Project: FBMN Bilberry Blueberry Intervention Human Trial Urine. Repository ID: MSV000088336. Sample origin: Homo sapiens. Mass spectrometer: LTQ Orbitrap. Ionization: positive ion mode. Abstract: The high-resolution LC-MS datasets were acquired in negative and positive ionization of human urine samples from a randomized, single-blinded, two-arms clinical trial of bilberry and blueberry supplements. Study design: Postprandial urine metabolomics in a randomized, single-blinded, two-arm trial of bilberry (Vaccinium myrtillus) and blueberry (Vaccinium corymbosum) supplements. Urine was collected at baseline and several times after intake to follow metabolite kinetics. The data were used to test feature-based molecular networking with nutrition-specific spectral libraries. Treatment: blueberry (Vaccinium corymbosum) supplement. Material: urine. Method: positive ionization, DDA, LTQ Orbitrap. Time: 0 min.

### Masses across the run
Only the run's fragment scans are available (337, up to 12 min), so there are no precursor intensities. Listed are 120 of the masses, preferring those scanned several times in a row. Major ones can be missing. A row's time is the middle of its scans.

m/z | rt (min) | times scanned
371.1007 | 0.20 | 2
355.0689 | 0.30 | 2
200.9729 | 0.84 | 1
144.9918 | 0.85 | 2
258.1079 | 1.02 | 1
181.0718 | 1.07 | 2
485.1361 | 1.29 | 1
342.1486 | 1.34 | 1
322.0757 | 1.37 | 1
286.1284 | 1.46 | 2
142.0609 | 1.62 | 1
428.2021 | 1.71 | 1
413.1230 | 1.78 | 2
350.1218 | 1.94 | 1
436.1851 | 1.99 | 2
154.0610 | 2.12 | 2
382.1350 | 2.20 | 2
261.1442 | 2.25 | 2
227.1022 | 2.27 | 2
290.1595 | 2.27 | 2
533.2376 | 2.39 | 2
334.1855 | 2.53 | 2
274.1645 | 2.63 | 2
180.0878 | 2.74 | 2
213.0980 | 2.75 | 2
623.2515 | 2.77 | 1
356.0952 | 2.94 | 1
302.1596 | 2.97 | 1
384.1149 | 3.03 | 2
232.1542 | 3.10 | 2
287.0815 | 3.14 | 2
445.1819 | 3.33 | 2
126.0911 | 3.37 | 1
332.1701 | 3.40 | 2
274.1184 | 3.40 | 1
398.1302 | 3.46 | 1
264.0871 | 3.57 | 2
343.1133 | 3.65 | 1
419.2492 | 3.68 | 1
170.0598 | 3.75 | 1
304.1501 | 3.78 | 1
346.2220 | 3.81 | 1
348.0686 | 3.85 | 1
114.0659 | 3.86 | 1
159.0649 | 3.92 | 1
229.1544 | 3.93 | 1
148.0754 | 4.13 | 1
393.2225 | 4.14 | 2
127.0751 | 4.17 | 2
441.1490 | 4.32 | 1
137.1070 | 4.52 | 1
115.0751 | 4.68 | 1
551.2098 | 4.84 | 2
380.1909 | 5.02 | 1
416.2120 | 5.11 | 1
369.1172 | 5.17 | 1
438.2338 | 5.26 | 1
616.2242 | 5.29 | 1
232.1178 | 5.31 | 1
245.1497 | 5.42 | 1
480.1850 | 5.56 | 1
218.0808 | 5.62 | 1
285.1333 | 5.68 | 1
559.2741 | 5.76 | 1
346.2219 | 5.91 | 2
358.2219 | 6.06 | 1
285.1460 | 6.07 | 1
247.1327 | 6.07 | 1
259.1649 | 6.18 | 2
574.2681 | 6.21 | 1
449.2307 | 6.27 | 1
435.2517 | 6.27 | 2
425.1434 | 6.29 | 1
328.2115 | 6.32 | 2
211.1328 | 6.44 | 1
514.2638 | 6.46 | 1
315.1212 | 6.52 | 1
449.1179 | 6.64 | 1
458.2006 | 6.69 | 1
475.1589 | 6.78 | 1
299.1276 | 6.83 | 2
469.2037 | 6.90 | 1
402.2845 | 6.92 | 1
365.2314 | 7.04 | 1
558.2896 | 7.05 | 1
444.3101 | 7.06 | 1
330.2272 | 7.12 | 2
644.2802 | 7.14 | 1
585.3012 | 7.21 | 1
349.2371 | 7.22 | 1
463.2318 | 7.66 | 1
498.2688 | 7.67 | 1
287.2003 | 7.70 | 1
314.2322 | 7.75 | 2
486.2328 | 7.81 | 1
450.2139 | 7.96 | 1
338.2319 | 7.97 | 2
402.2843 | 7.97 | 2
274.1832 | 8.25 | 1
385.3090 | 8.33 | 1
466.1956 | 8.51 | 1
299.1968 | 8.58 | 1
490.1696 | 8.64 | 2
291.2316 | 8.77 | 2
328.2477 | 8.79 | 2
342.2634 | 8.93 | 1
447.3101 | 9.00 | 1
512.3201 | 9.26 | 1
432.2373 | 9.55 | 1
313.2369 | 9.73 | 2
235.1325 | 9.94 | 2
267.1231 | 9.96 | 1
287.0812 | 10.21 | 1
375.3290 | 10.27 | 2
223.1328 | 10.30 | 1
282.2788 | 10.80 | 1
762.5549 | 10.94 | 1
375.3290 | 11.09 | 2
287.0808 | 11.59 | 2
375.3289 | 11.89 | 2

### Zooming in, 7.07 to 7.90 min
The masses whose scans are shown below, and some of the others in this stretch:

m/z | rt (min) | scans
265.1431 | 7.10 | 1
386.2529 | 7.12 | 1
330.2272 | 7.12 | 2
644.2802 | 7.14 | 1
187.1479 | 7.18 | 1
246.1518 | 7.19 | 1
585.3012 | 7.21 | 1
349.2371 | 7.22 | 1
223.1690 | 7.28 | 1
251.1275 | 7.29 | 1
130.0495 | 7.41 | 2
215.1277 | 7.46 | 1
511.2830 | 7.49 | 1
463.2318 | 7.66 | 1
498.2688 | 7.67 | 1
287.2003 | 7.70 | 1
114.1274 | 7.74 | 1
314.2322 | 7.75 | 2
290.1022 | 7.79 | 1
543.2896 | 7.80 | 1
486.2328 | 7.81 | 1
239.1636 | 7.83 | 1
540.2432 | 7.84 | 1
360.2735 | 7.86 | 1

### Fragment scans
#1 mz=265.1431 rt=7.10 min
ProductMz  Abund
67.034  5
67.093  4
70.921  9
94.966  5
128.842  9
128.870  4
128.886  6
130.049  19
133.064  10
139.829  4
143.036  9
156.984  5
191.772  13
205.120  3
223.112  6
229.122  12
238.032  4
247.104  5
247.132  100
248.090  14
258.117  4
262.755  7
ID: Composition C15H21O4+; not identified further. Confidence 0.95.
Peak formulas, by exact mass:
247.132 C15H19O3+ loss of H2O
229.122 C15H17O2+ loss of 2 H2O
133.064 C9H9O+

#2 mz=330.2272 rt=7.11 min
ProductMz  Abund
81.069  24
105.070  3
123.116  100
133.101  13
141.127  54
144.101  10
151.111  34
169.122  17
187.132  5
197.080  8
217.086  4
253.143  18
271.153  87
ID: Ion C17H32NO5+, likely [M+H]+ of C17H31NO5; structure open. Confidence 0.73.
Peak formulas, by exact mass:
271.153 C14H23O5+ loss of C3H9N
253.143 C14H21O4+
187.132 C10H19O3+
169.122 C10H17O2+
151.111 C10H15O+
144.101 C7H14NO2+
141.127 C9H17O+
133.101 C10H13+
123.116 C9H15+
81.069 C6H9+

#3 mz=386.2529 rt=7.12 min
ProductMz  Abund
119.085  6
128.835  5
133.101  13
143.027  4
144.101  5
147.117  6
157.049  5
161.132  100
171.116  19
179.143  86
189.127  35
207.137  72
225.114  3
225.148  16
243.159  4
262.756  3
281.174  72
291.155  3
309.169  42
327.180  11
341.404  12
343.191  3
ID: Composition C20H36NO6+; not identified further. Confidence 0.99.
Peak formulas, by exact mass:
327.180 C17H27O6+ loss of C3H9N
309.169 C17H25O5+
281.174 C16H25O4+
225.148 C13H21O3+
207.137 C13H19O2+
189.127 C13H17O+
179.143 C12H19O+
171.116 C13H15+
161.132 C12H17+
157.049 C7H9O4+
147.117 C11H15+
144.101 C7H14NO2+
133.101 C10H13+
119.085 C9H11+

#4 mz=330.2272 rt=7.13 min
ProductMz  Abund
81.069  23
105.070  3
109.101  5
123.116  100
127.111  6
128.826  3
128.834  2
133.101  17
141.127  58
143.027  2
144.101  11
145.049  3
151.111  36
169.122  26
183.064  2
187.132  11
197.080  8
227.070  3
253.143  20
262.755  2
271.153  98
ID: Ion C17H32NO5+, likely [M+H]+ of C17H31NO5; structure open. Confidence 0.73.
Peak formulas, by exact mass:
271.153 C14H23O5+ loss of C3H9N
253.143 C14H21O4+
187.132 C10H19O3+
169.122 C10H17O2+
151.111 C10H15O+
144.101 C7H14NO2+
141.127 C9H17O+
133.101 C10H13+
127.111 C8H15O+
123.116 C9H15+
109.101 C8H13+
81.069 C6H9+

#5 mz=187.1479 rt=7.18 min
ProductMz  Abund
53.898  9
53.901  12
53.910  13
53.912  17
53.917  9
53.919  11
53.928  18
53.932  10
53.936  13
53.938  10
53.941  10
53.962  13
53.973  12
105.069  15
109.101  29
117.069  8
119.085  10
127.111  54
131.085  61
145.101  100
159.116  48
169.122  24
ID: Composition C14H19+; not identified further. Confidence 0.93.
Peak formulas, by exact mass:
159.116 C12H15+ loss of C2H4
145.101 C11H13+ loss of C3H6
131.085 C10H11+ loss of C4H8
119.085 C9H11+ loss of C5H8
117.069 C9H9+ loss of C5H10
109.101 C8H13+ loss of C6H6
105.069 C8H9+ loss of C6H10

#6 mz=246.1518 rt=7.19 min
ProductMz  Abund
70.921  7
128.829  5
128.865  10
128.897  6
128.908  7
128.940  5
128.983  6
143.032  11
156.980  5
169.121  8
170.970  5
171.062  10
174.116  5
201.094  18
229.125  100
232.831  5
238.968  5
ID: Best ion formula, uncertain: C12H24NO2S+. Confidence 0.68.
Peak formulas, by exact mass:
229.125 C12H21O2S+ loss of NH3
201.094 C10H17O2S+ loss of C2H7N
169.121 C10H17O2+ loss of C2H7NS

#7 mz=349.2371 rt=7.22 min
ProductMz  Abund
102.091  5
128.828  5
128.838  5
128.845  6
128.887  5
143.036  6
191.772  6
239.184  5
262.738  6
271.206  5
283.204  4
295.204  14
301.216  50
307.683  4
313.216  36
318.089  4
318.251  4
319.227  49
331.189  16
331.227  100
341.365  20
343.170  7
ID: Ion C21H33O4+, likely [M+H]+ of C21H32O4; structure open. Confidence 0.75.
Chance of each structure for C21H32O4 [M+H]+:
Alfadolone, CC12CC(=O)C3C(CCC4CC(O)CCC43C)C1CCC2C(=O)CO (32%)
CC(=O)C1(O)CCC2C3CCC4CC(O)CCC4(C)C3C(=O)CC21C (21%)
5beta-dihydrocorticosterone, CC12CC(O)C3C(CCC4CC(=O)CCC43C)C1CCC2C(=O)CO (9%)
none of these (38%)
Peak formulas, by exact mass:
331.227 C21H31O3+ loss of H2O
319.227 C20H31O3+ loss of CH2O
313.216 C21H29O2+ loss of 2 H2O
301.216 C20H29O2+ loss of CH4O2
295.204 C21H27O+ loss of 3 H2O
283.204 C20H27O+
271.206 C19H27O+ loss of C2H6O3

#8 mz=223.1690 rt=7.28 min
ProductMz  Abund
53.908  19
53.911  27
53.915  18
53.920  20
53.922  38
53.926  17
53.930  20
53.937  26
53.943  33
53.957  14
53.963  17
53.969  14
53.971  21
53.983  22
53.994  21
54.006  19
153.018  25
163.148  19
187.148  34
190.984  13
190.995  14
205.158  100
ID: Composition C14H23O2+; not identified further. Some main peaks are unassigned, so the spectrum may be mixed.

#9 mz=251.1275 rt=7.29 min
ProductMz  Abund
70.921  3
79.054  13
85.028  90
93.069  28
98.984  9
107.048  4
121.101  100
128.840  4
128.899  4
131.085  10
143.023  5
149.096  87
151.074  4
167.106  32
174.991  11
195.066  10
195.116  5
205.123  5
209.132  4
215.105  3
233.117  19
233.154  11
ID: Ion C14H19O4+, likely [M+H]+ of C14H18O4; structure open. Confidence 0.71.
Peak formulas, by exact mass:
233.117 C14H17O3+ loss of H2O
205.123 C13H17O2+ loss of CH2O2
195.066 C10H11O4+ loss of C4H8
167.106 C10H15O2+ loss of C4H4O2
149.096 C10H13O+
131.085 C10H11+
121.101 C9H13+
107.048 C7H7O+
93.069 C7H9+
85.028 C4H5O2+
79.054 C6H7+

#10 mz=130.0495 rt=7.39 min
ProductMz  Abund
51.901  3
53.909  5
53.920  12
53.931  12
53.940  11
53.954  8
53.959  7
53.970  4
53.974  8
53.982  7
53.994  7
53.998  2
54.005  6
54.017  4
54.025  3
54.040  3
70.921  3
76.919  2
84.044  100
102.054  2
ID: Ion C5H8NO3+, likely [M+H]+ of C5H7NO3; structure open. Confidence 0.72.
Chance of each structure for C5H7NO3 [M+H]+:
Pyroglutamic acid, O=C1CCC(C(=O)O)N1 (13%)
4-hydroxy-2,3-dihydro-1H-pyrrole-2-carboxylic acid, O=C(O)C1CC(O)=CN1 (11%)
3,4-dihydro-2H-1,4-oxazine-3-carboxylic acid, O=C(O)C1COC=CN1 (10%)
none of these (66%)
Peak formulas, by exact mass:
84.044 C4H6NO+ loss of CH2O2

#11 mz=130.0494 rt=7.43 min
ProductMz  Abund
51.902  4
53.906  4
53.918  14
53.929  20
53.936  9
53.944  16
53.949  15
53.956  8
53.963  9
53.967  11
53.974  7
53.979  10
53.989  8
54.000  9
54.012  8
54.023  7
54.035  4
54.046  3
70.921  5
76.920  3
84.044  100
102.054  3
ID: Ion C5H8NO3+, likely [M+H]+ of C5H7NO3; structure open. Confidence 0.71.
Chance of each structure for C5H7NO3 [M+H]+:
Pyroglutamic acid, O=C1CCC(C(=O)O)N1 (13%)
4-hydroxy-2,3-dihydro-1H-pyrrole-2-carboxylic acid, O=C(O)C1CC(O)=CN1 (11%)
3,4-dihydro-2H-1,4-oxazine-3-carboxylic acid, O=C(O)C1COC=CN1 (10%)
none of these (66%)
Peak formulas, by exact mass:
84.044 C4H6NO+ loss of CH2O2

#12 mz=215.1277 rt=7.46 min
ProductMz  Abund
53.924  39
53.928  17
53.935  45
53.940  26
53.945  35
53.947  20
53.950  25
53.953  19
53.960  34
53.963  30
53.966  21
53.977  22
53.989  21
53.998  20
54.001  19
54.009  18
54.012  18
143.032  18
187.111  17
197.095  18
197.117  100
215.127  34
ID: Best ion formula, uncertain: C11H19O4+. Some main peaks are unassigned, so the spectrum may be mixed.

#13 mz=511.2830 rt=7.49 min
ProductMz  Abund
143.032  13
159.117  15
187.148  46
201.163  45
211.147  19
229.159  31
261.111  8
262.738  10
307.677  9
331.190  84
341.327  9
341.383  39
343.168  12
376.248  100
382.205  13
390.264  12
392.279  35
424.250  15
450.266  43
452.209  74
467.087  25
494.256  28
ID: Losses from the precursor: NH3 to 494.256, C3H9N to 452.209. Tentative formulas, best first: C26H43N2O6S+, score 0.83. If right, neutral C26H39NO6S, [M+NH4]+. Under C26H43N2O6S+: peaks explained: 494.256 C26H40NO6S+, 452.209 C23H34NO6S+, 450.266 C25H40NO4S+, 424.250 C23H38NO4S+, 392.279 C23H38NO4+, 376.248 C22H34NO4+, 343.168 C16H27N2O4S+, 331.190 C20H27O4+, 261.111 C15H17O4+, 229.159 C16H21O+, 211.147 C16H19+, 201.163 C15H21+, 187.148 C14H19+, 159.117 C12H15+. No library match.

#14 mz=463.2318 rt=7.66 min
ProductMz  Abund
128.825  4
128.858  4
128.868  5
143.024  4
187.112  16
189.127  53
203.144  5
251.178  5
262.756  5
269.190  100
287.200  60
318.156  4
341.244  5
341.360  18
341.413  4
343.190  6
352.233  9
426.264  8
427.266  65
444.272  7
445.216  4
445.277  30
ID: Ion C25H35O8+, likely [M+H]+ of C25H34O8; structure open. This scan alone may not settle the call. Confidence 0.75.
Chance of each structure for C25H34O8 [M+H]+:
CC12CCC3C(CC=C4C=C(OC5OC(C(=O)O)C(O)C(O)C5O)CCC43C)C1CCC2=O (24%)
6-dehydrotestosterone 17-glucosiduronic acid, CC12CCC(=O)C=C1C=CC1C2CCC2(C)C(OC3OC(C(=O)O)C(O)C(O)C3O)CCC12 (5%)
none of these (71%)
Peak formulas, by exact mass:
343.190 C21H27O4+
287.200 C19H27O2+
269.190 C19H25O+
251.178 C19H23+
189.127 C13H17O+
187.112 C13H15O+

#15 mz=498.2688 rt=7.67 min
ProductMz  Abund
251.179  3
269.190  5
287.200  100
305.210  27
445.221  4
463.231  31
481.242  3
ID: Ion C25H40NO9+, likely [M+NH4]+ of C25H36O9; structure open. Confidence 0.98. Class: Steroids and steroid derivatives.
Chance of each structure for C25H36O9 [M+NH4]+:
11-Oxo-androsterone glucuronide, CC12CC(=O)C3C(CCC4CC(OC5OC(C(=O)O)C(O)C(O)C5O)CCC43C)C1CCC2=O (31%)
none of these (69%)
Peak formulas, by exact mass:
463.231 C25H35O8+ loss of H2O + NH3
305.210 C19H29O3+
287.200 C19H27O2+
269.190 C19H25O+

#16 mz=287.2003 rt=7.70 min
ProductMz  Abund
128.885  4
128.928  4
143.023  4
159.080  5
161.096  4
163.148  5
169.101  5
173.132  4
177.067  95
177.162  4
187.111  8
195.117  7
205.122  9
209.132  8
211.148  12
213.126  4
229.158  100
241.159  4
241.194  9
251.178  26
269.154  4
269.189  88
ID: Composition C19H27O2+; not identified further. May be an in-source fragment. Confidence 1.00.
Peak formulas, by exact mass:
269.189 C19H25O+ loss of H2O
251.178 C19H23+ loss of 2 H2O
241.194 C18H25+ loss of CH2O2
229.158 C16H21O+ loss of C3H6O
213.126 C15H17O+ loss of C4H10O
211.148 C16H19+ loss of C3H8O2
209.132 C16H17+
205.122 C13H17O2+ loss of C6H10
187.111 C13H15O+
169.101 C13H13+
163.148 C12H19+
161.096 C11H13O+
159.080 C11H11O+

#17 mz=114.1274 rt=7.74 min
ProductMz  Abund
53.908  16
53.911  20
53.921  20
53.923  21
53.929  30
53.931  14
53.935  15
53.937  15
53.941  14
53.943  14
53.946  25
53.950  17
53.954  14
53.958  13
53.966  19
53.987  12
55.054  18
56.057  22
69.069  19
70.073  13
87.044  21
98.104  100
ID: Best ion formula, uncertain: C7H16N+. Some main peaks are unassigned, so the spectrum may be mixed.

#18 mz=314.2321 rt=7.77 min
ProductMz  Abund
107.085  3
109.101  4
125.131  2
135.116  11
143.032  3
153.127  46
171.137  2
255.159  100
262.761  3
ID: Composition C17H32NO4+; not identified further. Confidence 1.00. Class: Fatty Acyls.
Peak formulas, by exact mass:
255.159 C14H23O4+ loss of C3H9N
153.127 C10H17O+
135.116 C10H15+

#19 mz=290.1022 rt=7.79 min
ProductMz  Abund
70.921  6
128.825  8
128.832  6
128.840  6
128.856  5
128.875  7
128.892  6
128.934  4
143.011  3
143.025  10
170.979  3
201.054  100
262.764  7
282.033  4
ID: Best ion formula, uncertain: C15H16NO5+. This scan alone may not settle the call. Confidence 0.81.
Peak formulas, by exact mass:
201.054 C12H9O3+ loss of C3H7NO2

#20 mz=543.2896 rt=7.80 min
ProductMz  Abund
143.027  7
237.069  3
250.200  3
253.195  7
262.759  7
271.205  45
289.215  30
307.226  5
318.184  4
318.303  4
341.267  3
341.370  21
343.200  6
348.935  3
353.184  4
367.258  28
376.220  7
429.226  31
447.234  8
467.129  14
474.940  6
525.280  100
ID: Losses from the precursor: H2O to 525.280, C6H8O6 to 367.258. No formula scored well. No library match.

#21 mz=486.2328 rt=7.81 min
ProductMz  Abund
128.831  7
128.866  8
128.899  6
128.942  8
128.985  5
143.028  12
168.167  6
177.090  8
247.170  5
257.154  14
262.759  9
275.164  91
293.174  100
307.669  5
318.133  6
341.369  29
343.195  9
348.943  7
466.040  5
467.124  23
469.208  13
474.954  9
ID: Ion C23H36NO10+, likely [M+NH4]+ of C23H32O10; structure open. Confidence 0.81.
Peak formulas, by exact mass:
343.195 C14H31O9+
293.174 C17H25O4+
275.164 C17H23O3+
257.154 C17H21O2+
177.090 C11H13O2+

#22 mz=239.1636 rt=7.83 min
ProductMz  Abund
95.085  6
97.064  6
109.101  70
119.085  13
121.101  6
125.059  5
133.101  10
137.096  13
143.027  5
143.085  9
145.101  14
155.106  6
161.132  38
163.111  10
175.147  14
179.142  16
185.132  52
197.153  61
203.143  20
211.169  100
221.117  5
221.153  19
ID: Composition C14H23O3+; not identified further. Confidence 1.00.
Peak formulas, by exact mass:
221.153 C14H21O2+ loss of H2O
211.169 C13H23O2+ loss of CO
203.143 C14H19O+ loss of 2 H2O
197.153 C12H21O2+ loss of C2H2O
185.132 C14H17+ loss of 3 H2O
179.142 C12H19O+ loss of C2H4O2
175.147 C13H19+ loss of CH2O2 + H2O
163.111 C11H15O+ loss of C3H8O2
161.132 C12H17+ loss of C2H6O3
155.106 C9H15O2+ loss of C5H8O
145.101 C11H13+
143.085 C11H11+
137.096 C9H13O+
133.101 C10H13+
125.059 C7H9O2+
121.101 C9H13+
119.085 C9H11+
109.101 C8H13+
97.064 C6H9O+
95.085 C7H11+

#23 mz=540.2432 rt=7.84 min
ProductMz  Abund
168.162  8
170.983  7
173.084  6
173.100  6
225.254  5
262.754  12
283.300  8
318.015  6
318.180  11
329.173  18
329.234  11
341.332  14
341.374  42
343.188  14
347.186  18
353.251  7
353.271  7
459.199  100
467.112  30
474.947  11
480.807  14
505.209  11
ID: Best ion formula, uncertain: C26H38NO11+. This scan alone may not settle the call.

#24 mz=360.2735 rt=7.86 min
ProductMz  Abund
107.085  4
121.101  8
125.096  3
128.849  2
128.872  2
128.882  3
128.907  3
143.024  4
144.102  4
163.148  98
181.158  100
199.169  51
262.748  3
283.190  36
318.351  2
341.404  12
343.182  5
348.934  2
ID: Composition C19H38NO5+; not identified further. Confidence 1.00.
Peak formulas, by exact mass:
283.190 C16H27O4+
199.169 C12H23O2+
181.158 C12H21O+
163.148 C12H19+
121.101 C9H13+
107.085 C8H11+

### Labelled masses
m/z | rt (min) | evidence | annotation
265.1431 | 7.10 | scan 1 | C15H21O4+
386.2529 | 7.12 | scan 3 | C20H36NO6+
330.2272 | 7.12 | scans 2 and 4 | probably C17H31NO5 [M+H]+
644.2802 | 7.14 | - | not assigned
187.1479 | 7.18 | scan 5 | C14H19+
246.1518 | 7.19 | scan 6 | tentatively C12H24NO2S+
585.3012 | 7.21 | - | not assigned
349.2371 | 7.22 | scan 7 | probably C21H32O4 [M+H]+
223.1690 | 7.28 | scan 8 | probably C14H23O2+ (the spectrum may be mixed)
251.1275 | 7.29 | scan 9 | probably C14H18O4 [M+H]+
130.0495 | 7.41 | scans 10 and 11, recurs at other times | probably C5H7NO3 [M+H]+ (perhaps background, or a peak's tail)
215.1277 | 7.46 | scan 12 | tentatively C11H19O4+ (the spectrum may be mixed)
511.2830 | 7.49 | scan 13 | not assigned
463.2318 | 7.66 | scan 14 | probably C25H34O8 [M+H]+
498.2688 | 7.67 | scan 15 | probably C25H36O9 [M+NH4]+
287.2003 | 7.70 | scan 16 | C19H27O2+
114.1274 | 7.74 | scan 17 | tentatively C7H16N+ (the spectrum may be mixed)
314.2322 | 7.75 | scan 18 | C17H32NO4+
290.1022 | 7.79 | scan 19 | tentatively C15H16NO5+
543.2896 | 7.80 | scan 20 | not assigned
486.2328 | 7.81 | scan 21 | probably C23H32O10 [M+NH4]+
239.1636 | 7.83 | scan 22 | C14H23O3+
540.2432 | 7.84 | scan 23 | tentatively C26H38NO11+
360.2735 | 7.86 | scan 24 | C19H38NO5+